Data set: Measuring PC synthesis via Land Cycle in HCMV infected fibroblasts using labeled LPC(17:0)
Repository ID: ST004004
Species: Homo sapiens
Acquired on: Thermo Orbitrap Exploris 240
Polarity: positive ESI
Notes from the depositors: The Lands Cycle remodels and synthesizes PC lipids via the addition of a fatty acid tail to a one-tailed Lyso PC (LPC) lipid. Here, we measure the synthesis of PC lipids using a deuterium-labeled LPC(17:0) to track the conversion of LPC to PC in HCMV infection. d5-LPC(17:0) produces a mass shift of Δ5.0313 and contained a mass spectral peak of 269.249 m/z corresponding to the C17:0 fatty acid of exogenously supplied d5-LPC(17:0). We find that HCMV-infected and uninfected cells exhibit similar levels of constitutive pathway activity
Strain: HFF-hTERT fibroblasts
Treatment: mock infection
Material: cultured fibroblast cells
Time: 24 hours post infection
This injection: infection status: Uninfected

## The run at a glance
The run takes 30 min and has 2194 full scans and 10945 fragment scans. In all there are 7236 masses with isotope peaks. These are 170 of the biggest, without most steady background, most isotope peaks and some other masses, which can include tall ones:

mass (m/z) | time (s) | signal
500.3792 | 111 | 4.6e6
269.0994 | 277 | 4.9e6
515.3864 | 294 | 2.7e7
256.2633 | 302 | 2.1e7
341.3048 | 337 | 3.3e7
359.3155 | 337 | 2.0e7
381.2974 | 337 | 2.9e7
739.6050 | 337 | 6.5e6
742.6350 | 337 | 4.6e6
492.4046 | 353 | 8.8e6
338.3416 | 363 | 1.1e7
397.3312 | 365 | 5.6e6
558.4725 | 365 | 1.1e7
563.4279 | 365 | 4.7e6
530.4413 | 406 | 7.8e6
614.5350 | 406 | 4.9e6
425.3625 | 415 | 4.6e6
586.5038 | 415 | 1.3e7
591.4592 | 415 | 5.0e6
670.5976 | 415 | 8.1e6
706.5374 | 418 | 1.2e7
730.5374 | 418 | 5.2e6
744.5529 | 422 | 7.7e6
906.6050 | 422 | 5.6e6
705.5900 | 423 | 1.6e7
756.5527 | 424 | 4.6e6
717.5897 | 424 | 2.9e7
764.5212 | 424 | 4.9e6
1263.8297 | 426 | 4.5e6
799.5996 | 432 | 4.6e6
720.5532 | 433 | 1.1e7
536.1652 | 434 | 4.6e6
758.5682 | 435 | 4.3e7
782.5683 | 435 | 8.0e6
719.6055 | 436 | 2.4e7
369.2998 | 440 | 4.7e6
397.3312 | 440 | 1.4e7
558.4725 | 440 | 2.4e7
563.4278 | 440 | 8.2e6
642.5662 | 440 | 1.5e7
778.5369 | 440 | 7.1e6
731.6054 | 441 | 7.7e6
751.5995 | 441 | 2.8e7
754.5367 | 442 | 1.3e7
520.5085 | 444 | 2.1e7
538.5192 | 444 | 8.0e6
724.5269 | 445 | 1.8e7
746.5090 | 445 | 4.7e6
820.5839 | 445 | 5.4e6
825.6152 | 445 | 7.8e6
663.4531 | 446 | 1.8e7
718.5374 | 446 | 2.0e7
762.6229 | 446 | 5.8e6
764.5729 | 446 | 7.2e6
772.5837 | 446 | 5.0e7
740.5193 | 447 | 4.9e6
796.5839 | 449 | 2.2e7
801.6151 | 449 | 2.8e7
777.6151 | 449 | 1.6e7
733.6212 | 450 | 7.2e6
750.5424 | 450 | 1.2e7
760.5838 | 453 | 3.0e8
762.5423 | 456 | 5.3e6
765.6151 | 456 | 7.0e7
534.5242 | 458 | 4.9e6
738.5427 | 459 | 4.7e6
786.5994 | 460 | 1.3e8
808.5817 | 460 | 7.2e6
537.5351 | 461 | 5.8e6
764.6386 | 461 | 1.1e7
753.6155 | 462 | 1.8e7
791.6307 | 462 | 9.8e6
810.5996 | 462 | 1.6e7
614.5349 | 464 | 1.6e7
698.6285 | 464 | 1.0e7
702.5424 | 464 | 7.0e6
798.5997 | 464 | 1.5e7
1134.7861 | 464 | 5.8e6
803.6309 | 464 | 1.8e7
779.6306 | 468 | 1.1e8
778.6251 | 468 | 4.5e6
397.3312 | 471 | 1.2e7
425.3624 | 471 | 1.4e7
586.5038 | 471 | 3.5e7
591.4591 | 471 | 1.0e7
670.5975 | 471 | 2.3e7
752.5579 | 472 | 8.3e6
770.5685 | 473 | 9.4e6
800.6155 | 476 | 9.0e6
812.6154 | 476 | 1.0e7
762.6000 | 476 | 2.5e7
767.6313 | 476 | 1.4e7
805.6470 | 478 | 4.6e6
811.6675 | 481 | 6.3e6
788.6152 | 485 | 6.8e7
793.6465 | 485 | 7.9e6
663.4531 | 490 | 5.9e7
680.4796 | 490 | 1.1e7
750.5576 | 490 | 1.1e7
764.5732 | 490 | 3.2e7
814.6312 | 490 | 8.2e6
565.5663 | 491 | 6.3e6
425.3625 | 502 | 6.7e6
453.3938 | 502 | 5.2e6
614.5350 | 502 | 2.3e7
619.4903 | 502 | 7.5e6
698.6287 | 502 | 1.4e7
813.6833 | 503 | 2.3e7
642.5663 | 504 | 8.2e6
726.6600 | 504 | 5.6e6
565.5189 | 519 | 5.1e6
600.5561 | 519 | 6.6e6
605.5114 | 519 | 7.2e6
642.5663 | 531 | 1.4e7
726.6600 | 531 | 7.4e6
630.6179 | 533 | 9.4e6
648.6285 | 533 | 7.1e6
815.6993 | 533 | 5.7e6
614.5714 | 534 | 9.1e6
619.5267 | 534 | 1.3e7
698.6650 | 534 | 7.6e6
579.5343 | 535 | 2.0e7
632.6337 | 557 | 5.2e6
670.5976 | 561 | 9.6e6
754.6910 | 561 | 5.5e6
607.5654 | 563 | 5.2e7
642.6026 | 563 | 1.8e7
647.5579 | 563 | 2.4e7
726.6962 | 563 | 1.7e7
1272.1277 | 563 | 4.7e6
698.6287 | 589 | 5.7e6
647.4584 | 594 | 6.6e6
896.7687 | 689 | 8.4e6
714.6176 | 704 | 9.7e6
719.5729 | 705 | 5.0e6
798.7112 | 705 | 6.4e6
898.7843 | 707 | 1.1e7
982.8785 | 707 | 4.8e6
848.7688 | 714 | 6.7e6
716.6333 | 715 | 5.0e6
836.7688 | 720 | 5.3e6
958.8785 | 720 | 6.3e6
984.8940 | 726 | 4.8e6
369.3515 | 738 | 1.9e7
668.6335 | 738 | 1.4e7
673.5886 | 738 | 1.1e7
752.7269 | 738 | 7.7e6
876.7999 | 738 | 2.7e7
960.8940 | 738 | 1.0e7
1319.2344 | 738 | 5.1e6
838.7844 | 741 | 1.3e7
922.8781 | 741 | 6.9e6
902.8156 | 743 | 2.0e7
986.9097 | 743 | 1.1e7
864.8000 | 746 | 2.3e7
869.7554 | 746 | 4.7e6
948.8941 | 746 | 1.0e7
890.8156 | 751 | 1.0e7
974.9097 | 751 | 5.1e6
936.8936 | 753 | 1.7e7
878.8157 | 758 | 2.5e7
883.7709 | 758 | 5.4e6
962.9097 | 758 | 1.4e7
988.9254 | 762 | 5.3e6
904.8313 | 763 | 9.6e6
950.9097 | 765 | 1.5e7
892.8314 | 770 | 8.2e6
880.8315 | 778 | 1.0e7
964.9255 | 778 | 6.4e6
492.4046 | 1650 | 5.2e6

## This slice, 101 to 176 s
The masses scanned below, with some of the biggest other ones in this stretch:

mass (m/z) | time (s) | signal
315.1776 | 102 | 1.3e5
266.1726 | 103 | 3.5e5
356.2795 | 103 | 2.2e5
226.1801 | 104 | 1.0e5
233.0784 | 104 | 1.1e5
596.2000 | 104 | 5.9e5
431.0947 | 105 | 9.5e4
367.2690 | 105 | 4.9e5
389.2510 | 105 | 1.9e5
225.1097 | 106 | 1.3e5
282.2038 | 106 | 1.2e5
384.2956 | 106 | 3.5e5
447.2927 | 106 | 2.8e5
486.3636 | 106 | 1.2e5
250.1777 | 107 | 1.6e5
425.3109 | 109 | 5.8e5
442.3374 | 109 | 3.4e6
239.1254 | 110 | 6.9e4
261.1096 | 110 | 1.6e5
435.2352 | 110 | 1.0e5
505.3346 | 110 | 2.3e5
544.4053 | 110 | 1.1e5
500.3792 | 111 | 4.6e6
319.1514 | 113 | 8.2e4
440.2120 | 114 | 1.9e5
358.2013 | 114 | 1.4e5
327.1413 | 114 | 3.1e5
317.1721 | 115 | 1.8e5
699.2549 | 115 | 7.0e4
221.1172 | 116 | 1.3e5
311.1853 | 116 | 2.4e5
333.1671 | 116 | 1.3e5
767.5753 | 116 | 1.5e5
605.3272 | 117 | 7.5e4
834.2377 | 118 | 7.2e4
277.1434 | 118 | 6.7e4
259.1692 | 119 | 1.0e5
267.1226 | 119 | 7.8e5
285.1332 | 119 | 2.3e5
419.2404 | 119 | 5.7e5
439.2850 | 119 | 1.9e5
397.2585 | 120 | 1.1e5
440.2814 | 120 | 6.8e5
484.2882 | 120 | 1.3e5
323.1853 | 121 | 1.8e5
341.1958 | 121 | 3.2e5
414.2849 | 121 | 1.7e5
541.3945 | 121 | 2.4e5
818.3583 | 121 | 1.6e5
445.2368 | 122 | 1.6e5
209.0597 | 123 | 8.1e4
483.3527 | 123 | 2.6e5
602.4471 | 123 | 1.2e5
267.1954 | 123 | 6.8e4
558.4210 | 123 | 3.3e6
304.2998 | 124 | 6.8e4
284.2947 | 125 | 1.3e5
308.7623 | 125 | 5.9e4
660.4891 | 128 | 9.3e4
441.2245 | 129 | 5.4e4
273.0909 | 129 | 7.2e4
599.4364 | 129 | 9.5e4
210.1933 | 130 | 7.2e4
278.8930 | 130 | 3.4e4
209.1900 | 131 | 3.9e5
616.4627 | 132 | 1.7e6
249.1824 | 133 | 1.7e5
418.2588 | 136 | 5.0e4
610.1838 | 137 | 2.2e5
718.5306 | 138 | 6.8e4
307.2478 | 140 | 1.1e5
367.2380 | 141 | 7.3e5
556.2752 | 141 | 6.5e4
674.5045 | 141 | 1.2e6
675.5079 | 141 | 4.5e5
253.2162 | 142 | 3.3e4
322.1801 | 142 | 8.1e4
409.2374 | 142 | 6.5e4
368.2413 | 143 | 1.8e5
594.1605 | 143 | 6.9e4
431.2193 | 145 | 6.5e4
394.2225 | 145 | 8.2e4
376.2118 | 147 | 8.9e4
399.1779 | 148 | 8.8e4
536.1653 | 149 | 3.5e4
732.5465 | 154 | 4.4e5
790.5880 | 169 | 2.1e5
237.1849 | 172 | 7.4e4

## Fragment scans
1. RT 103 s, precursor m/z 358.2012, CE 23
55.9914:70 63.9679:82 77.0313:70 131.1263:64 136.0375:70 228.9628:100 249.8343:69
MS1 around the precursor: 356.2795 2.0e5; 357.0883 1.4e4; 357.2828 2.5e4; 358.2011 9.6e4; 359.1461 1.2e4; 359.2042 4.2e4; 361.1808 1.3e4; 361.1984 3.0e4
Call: Best ion formula, uncertain: C21H28NO4+. A better scan would help confirm this.

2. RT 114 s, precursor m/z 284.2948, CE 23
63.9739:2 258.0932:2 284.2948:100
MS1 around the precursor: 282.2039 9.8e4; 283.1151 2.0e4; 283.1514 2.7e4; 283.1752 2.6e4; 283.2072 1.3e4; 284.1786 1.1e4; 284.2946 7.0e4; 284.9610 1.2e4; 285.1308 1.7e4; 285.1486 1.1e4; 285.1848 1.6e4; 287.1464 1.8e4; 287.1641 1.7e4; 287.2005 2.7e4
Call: The ion is C18H38NO+. A better scan would help confirm this.

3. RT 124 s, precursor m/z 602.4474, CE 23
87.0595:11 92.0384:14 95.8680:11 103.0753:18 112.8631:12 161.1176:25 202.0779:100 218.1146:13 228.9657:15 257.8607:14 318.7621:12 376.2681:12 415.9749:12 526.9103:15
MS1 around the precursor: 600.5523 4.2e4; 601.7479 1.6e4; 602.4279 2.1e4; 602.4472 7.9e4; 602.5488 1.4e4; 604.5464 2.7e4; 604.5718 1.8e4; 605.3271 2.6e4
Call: Not annotated.

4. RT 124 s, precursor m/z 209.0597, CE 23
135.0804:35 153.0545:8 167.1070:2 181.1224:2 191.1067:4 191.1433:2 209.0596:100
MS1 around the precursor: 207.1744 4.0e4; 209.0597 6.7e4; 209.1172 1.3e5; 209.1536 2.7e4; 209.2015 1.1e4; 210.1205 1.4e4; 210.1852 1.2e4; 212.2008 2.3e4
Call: Unassigned. The spectrum may be mixed.

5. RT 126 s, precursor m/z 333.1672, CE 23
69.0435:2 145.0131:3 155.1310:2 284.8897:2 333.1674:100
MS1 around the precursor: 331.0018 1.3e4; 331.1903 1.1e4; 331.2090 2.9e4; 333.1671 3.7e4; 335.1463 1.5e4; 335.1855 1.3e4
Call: Best ion formula, uncertain: C17H26NaO5+.

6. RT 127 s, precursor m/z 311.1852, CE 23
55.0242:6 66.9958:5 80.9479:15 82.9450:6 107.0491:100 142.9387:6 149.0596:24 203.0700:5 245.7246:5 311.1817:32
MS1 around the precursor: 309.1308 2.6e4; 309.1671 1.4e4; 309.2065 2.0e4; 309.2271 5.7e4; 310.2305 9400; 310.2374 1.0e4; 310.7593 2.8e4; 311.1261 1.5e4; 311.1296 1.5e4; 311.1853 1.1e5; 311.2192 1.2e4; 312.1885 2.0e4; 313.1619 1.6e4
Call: Best ion formula, uncertain: C17H27O5+. Another ion of the same compound would help confirm this.
Peak formulas, by exact mass:
  107.0491 C7H7O+
  149.0596 C9H9O2+
  311.1817 C17H27O5+ precursor

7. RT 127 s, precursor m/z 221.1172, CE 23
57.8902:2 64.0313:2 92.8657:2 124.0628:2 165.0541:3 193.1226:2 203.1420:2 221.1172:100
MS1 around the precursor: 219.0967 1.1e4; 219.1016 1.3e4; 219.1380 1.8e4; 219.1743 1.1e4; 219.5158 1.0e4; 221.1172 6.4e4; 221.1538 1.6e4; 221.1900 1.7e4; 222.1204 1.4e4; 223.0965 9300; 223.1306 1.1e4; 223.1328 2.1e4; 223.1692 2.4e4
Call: Best ion formula, uncertain: C13H17O3+.

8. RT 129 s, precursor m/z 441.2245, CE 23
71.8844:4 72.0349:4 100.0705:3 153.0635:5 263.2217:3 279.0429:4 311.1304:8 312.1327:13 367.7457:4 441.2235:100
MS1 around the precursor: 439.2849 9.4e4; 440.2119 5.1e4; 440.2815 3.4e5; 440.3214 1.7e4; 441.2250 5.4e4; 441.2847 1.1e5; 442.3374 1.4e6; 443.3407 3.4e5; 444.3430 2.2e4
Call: Best ion formula, uncertain: C24H34NaO6+. The spectrum may be mixed.

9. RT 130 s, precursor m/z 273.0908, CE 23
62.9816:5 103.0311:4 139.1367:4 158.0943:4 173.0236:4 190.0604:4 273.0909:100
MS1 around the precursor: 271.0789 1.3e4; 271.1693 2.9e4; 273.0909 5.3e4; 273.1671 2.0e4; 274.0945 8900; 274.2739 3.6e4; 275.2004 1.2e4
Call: Best ion formula, uncertain: C19H13O2+. A better scan would help confirm this.

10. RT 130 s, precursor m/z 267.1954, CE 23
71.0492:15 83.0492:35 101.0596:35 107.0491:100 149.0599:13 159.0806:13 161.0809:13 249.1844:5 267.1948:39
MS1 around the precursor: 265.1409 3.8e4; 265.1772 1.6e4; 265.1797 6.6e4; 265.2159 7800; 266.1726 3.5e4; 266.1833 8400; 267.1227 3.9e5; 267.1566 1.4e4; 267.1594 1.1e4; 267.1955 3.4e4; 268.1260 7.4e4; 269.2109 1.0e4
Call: Best ion formula, uncertain: C16H27O3+. The spectrum may be mixed.
Peak formulas, by exact mass:
  71.0492 C4H7O+
  83.0492 C5H7O+
  101.0596 C5H9O2+
  107.0491 C7H7O+
  249.1844 C16H25O2+ (loss of H2O)
  267.1948 C16H27O3+ precursor

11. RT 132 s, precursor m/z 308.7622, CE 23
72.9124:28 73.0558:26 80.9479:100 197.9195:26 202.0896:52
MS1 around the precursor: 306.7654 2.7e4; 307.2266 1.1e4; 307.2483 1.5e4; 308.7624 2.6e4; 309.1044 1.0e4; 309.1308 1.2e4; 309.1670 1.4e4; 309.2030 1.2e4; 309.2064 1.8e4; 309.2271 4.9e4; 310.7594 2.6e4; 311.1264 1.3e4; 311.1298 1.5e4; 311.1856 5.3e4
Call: Likely inorganic or metal-containing ion. The spectrum may be mixed.

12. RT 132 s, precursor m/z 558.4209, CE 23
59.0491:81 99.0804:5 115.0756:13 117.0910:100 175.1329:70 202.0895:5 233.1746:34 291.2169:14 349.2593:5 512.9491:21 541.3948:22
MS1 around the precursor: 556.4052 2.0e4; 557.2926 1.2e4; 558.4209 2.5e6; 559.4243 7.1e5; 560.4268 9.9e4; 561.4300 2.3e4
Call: Likely PPG (9), CC(O)COC(C)COC(C)COC(C)COC(C)COC(C)COC(C)COC(C)COC(C)CO (C27H56O10, [M+NH4]+). Class: Organooxygen compounds.
Possible structures for C27H56O10 [M+NH4]+ (probability):
  87% PPG (9), CC(O)COC(C)COC(C)COC(C)COC(C)COC(C)COC(C)COC(C)COC(C)CO
  13% other
Peak formulas, by exact mass:
  59.0491 C3H7O+
  99.0804 C6H11O+
  115.0756 C6H11O2+
  117.0910 C6H13O2+
  175.1329 C9H19O3+
  233.1746 C12H25O4+
  291.2169 C15H31O5+
  541.3948 C27H57O10+ (loss of NH3)

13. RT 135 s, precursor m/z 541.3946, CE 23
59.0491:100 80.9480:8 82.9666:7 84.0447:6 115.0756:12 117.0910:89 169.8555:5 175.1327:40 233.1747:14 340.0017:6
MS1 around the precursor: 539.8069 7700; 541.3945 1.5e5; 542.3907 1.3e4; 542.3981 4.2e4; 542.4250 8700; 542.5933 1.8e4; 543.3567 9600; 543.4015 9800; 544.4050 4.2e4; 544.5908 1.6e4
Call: Elutes with scan 12, and together they fit one molecule, C27H56O10, as [M+NH4]+ there and [M+H]+ here. [M+H]+, C27H56O10, CC(O)COC(C)COC(C)COC(C)COC(C)COC(C)COC(C)COC(C)COC(C)CO, PPG (9) [level 2]. Belongs to Organic oxygen compounds > Organooxygen compounds.
Peak formulas, by exact mass:
  59.0491 C3H7O+
  115.0756 C6H11O2+
  117.0910 C6H13O2+
  175.1327 C9H19O3+

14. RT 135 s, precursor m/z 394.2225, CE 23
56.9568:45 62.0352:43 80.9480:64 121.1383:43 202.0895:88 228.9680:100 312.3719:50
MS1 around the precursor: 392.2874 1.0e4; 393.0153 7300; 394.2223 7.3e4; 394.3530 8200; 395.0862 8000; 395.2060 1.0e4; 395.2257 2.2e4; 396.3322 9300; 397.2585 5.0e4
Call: Best ion formula, uncertain: C21H32NO6+. Another ion of the same compound would help confirm this. Much of the strong signal is not assigned to this ion.

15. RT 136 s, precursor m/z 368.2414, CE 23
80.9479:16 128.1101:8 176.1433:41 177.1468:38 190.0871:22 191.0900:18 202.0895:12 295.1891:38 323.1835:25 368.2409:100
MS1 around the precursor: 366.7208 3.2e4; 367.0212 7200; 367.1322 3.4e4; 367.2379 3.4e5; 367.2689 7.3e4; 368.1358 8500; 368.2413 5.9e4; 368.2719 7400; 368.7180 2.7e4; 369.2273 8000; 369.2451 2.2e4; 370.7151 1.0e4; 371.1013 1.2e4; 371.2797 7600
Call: The ion is C23H31N2O2+. The selected precursor is its M+1 isotope peak.

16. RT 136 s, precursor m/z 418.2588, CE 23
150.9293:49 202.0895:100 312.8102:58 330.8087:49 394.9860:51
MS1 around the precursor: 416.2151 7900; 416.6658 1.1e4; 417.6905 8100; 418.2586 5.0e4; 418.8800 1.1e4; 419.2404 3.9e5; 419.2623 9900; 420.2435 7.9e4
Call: Best ion formula, uncertain: C24H36NO5+. Much of the strong signal is not assigned to this ion.

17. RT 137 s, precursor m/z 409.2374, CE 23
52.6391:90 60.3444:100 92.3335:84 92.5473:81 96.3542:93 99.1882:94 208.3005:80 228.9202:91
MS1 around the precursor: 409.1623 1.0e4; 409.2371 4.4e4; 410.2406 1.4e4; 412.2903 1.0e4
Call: Best ion formula, uncertain: C26H33O4+. A better scan would help confirm this. Much of the strong signal is not assigned to this ion.

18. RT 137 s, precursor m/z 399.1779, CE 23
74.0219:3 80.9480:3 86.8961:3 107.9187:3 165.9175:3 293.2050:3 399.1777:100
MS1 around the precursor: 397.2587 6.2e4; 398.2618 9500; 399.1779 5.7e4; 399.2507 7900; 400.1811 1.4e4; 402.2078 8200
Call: Best ion formula, uncertain: C21H28NaO6+. A better scan would help confirm this.

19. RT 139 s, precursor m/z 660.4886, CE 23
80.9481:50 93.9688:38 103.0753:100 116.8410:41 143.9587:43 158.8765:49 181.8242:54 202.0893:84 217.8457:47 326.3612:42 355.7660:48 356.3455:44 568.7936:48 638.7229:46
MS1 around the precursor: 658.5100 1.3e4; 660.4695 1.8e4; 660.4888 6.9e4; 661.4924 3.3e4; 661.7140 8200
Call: The ion is C32H70NO12+. A better scan would help confirm this. Much of the strong signal is not assigned to this ion.

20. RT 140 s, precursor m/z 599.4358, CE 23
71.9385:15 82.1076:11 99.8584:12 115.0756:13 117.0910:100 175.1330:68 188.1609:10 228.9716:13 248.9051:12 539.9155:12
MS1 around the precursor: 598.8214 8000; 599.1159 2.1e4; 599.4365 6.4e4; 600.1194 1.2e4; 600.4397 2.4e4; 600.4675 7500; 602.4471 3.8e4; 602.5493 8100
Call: Likely PPG (10), CC(O)COC(C)COC(C)COC(C)COC(C)COC(C)COC(C)COC(C)COC(C)COC(C)CO (C30H62O11, [M+H]+). Class: Organooxygen compounds. A better scan would help confirm this.
Possible structures for C30H62O11 [M+H]+ (probability):
  76% PPG (10), CC(O)COC(C)COC(C)COC(C)COC(C)COC(C)COC(C)COC(C)COC(C)COC(C)CO
  11% CC(O)COC(C)COC(C)COC(C)COC(C)COCC(C)OCC(C)OCC(C)OCC(C)OCC(C)O
  13% other
Peak formulas, by exact mass:
  115.0756 C6H11O2+
  117.0910 C6H13O2+
  175.1330 C9H19O3+

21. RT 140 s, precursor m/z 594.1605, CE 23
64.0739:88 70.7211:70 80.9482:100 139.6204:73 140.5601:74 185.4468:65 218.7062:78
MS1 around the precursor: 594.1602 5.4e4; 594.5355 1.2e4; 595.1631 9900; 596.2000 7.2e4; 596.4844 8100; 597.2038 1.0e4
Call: Best ion formula, uncertain: C30H28NO12+. A better scan would help confirm this. Much of the strong signal is not assigned to this ion.

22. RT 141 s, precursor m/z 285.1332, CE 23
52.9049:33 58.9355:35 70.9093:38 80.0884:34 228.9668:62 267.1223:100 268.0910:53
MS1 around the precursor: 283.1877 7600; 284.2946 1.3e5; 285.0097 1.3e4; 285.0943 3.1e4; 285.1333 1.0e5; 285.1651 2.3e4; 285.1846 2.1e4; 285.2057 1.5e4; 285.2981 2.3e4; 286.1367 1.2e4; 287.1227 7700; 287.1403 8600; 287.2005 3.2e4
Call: The ion is C14H21O6+. A better scan would help confirm this. The spectrum may be mixed.

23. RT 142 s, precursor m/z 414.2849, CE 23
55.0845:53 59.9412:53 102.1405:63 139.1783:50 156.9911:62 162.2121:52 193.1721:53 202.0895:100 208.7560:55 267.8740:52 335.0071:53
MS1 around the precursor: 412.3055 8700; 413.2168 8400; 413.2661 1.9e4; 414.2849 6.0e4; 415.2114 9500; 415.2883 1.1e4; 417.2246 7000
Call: Best ion formula, uncertain: C22H40NO6+. Another ion of the same compound would help confirm this. Much of the strong signal is not assigned to this ion.

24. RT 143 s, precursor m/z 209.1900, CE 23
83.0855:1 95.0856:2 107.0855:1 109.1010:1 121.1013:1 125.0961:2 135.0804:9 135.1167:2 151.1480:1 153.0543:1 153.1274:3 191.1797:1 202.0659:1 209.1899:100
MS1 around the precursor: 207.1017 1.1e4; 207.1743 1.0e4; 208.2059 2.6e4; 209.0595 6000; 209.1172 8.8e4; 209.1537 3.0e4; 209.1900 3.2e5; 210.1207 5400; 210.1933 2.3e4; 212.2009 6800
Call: The ion is C14H25O+.
Peak formulas, by exact mass:
  83.0855 C6H11+
  95.0856 C7H11+
  107.0855 C8H11+
  109.1010 C8H13+
  121.1013 C9H13+ (loss of C5H12O)
  125.0961 C8H13O+ (loss of C6H12)
  135.1167 C10H15+ (loss of C4H10O)
  151.1480 C11H19+ (loss of C3H6O)
  153.1274 C10H17O+ (loss of C4H8)
  191.1797 C14H23+ (loss of H2O)
  209.1899 C14H25O+ precursor

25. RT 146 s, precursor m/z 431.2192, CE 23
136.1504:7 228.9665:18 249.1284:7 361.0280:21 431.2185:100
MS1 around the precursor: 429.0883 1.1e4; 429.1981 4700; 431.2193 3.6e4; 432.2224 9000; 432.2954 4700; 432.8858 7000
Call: Best ion formula, uncertain: C26H32NaO4+. Another ion of the same compound would help confirm this.

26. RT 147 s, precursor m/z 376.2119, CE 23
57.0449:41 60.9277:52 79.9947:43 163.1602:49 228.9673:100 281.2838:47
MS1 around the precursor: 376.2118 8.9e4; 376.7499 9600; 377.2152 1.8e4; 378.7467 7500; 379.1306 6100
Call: Best ion formula, uncertain: C21H30NO5+. Another ion of the same compound would help confirm this. Much of the strong signal is not assigned to this ion.

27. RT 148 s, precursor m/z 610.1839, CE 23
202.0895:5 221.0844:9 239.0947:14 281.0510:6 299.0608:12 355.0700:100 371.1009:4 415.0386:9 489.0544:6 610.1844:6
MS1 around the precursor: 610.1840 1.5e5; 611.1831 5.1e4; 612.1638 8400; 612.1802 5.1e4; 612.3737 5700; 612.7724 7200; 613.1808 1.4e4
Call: Likely siloxane background ion.

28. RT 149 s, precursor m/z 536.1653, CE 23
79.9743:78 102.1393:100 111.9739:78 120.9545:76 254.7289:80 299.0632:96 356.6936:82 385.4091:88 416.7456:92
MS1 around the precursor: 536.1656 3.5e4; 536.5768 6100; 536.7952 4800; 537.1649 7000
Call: Likely siloxane background ion. A better scan would help confirm this.

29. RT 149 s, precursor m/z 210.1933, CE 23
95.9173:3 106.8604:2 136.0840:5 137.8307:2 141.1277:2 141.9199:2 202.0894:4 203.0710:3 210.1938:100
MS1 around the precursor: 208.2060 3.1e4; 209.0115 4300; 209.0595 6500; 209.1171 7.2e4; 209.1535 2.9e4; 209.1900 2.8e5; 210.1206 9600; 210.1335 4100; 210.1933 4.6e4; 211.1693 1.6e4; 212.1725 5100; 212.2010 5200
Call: Best ion formula, uncertain: C14H25O+. The selected precursor is its M+1 isotope peak.

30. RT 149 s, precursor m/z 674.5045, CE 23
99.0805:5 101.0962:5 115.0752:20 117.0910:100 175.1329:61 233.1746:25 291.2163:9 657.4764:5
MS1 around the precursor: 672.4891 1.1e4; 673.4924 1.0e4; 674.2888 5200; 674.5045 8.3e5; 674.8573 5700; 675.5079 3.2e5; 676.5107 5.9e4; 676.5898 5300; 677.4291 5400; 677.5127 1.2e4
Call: Likely PPG (11), CC(O)COC(C)COC(C)COC(C)COC(C)COC(C)COC(C)COC(C)COC(C)COC(C)COC(C)CO (C33H68O12, [M+NH4]+). Class: Organooxygen compounds.
Possible structures for C33H68O12 [M+NH4]+ (probability):
  70% PPG (11), CC(O)COC(C)COC(C)COC(C)COC(C)COC(C)COC(C)COC(C)COC(C)COC(C)COC(C)CO
  30% other
Peak formulas, by exact mass:
  99.0805 C6H11O+
  101.0962 C6H13O+
  115.0752 C6H11O2+
  117.0910 C6H13O2+
  175.1329 C9H19O3+
  233.1746 C12H25O4+
  291.2163 C15H31O5+
  657.4764 C33H69O12+ (loss of NH3)

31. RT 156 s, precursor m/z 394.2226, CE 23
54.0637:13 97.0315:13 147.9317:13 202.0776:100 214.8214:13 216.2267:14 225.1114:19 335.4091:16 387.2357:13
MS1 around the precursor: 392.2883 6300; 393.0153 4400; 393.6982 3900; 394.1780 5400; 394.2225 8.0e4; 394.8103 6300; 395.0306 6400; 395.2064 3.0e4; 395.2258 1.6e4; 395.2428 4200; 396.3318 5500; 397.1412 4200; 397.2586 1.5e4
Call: Tentative formulas, best first: C21H32NO6+, score 0.26.

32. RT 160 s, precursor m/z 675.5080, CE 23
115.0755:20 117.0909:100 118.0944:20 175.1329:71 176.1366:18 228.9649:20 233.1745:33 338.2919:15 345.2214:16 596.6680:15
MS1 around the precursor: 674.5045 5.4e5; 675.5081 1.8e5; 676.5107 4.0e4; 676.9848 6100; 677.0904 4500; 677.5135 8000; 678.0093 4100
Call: Likely PPG (11), CC(O)COC(C)COC(C)COC(C)COC(C)COC(C)COC(C)COC(C)COC(C)COC(C)COC(C)CO (C33H68O12, [M+NH4]+). The selected precursor is its M+1 isotope peak.

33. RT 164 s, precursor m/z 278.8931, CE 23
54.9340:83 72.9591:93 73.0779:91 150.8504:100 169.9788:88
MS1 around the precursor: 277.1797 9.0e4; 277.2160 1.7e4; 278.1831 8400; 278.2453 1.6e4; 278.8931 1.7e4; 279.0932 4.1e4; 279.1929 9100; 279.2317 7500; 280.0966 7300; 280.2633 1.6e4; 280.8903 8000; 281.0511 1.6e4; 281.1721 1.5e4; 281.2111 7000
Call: Likely inorganic or metal-containing ion. The spectrum may be mixed.

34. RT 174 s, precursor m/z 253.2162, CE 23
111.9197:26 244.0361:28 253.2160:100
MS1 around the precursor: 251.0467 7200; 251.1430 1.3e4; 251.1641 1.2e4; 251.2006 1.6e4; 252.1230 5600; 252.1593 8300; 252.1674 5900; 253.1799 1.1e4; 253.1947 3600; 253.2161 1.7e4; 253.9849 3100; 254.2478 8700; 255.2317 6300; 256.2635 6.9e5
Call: Best ion formula, uncertain: C16H29O2+. A better scan would help confirm this.

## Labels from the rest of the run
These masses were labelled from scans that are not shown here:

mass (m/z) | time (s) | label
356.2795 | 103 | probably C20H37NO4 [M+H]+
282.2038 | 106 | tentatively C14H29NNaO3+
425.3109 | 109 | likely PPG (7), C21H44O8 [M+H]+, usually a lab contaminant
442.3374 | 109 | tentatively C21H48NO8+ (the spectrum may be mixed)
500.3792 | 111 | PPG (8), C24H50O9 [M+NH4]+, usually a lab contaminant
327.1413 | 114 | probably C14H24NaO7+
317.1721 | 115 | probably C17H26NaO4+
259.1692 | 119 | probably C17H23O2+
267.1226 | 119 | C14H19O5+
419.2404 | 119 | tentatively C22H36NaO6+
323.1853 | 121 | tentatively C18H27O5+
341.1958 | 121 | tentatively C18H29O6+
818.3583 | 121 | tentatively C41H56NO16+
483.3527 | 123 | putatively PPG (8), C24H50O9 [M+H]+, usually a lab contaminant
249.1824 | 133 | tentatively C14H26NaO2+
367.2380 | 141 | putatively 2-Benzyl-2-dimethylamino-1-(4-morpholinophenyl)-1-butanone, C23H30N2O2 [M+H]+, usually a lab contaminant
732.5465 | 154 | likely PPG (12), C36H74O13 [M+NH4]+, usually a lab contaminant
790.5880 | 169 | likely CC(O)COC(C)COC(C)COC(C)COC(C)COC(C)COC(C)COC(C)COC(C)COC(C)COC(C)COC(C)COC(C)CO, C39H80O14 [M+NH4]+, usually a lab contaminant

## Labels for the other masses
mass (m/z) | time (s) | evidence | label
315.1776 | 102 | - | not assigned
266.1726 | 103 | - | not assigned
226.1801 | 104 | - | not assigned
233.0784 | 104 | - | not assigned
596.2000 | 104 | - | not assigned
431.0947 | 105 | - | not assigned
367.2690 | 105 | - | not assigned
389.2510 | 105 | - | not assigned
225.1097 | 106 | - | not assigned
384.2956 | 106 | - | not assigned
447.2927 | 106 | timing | probably [M+Na]+ of the molecule that gives 425.3109 (likely PPG (7)), usually a lab contaminant
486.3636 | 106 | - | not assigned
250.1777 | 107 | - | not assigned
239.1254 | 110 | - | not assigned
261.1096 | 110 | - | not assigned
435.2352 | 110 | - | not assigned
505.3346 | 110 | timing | probably [M+Na]+ of the molecule that gives 500.3792 (PPG (8)), usually a lab contaminant
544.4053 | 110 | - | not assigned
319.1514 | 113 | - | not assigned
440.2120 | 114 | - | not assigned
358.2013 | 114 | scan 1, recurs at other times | tentatively C21H28NO4+ (perhaps background, or a peak's tail)
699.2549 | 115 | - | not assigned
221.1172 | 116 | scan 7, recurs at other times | tentatively C13H17O3+ (perhaps background, or a peak's tail)
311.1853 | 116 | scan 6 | tentatively C17H27O5+
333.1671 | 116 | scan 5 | tentatively C17H26NaO5+
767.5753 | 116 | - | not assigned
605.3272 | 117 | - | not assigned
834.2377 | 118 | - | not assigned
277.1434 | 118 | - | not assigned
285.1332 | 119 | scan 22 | probably C14H21O6+ (the spectrum may be mixed)
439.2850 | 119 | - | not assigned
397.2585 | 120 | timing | probably [M+H]+ of the molecule that gives 419.2404 (tentatively C22H36O6)
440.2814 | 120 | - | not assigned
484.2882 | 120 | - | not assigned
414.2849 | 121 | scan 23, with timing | probably [M+NH4]+ of the molecule that gives 419.2404 (tentatively C22H36O6)
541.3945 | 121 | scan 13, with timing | probably [M+H]+ of the molecule that gives 558.4210 (likely PPG (9)), usually a lab contaminant
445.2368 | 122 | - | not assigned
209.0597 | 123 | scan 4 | not assigned
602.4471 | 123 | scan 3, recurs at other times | not assigned (perhaps background, or a peak's tail)
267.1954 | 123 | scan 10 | tentatively C16H27O3+ (the spectrum may be mixed)
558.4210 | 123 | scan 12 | likely PPG (9), C27H56O10 [M+NH4]+, usually a lab contaminant
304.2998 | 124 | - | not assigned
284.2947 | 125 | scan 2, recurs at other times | probably C18H38NO+ (perhaps background, or a peak's tail)
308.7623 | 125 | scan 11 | probably an inorganic or metal-containing ion
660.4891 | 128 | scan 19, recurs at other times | probably C32H70NO12+ (the spectrum may be mixed) (perhaps background, or a peak's tail)
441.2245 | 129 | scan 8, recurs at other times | tentatively C24H34NaO6+ (the spectrum may be mixed) (perhaps background, or a peak's tail)
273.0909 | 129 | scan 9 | tentatively C19H13O2+
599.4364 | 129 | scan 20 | likely PPG (10), C30H62O11 [M+H]+, usually a lab contaminant
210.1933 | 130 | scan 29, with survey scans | probably an isotope peak of 209.1900
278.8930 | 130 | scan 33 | probably an inorganic or metal-containing ion
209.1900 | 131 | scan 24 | C14H25O+
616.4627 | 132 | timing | probably [M+NH4]+ of the molecule that gives 599.4364 (likely PPG (10)), usually a lab contaminant
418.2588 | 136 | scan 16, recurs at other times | tentatively C24H36NO5+ (the spectrum may be mixed) (perhaps background, or a peak's tail)
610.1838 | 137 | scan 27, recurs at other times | probably a siloxane background ion (perhaps background, or a peak's tail)
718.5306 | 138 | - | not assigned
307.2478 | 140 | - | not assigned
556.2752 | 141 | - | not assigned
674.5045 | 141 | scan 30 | likely PPG (11), C33H68O12 [M+NH4]+, usually a lab contaminant
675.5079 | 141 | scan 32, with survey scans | probably an isotope peak of 674.5045
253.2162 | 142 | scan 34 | tentatively C16H29O2+
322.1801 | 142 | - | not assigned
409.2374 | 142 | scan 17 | tentatively C26H33O4+ (the spectrum may be mixed)
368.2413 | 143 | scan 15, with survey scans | probably an isotope peak of 367.2380
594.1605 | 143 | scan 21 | tentatively C30H28NO12+ (the spectrum may be mixed)
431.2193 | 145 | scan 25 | tentatively C26H32NaO4+
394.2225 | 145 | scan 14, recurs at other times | tentatively C21H32NO6+ (the spectrum may be mixed) (perhaps background, or a peak's tail)
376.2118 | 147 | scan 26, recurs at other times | tentatively C21H30NO5+ (the spectrum may be mixed) (perhaps background, or a peak's tail)
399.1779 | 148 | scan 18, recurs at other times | tentatively C21H28NaO6+ (perhaps background, or a peak's tail)
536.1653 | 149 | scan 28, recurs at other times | probably a siloxane background ion (perhaps background, or a peak's tail)
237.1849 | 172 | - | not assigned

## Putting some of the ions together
- At 109 s, 2 masses probably come from one molecule, likely PPG (7) (C21H44O8), usually a lab contaminant: 425.3109 [M+H]+ and 447.2927 [M+Na]+.
- At 111 s, 2 masses probably come from one molecule, PPG (8) (C24H50O9), usually a lab contaminant: 500.3792 [M+NH4]+ and 505.3346 [M+Na]+.
- At 119 s, 3 masses probably come from one molecule, C22H36O6: 419.2404 [M+Na]+, 397.2585 [M+H]+ and 414.2849 [M+NH4]+.
- At 123 s, 2 masses probably come from one molecule, likely PPG (9) (C27H56O10), usually a lab contaminant: 558.4210 [M+NH4]+ and 541.3945 [M+H]+.
- At 129 s, 2 masses probably come from one molecule, likely PPG (10) (C30H62O11), usually a lab contaminant: 599.4364 [M+H]+ and 616.4627 [M+NH4]+.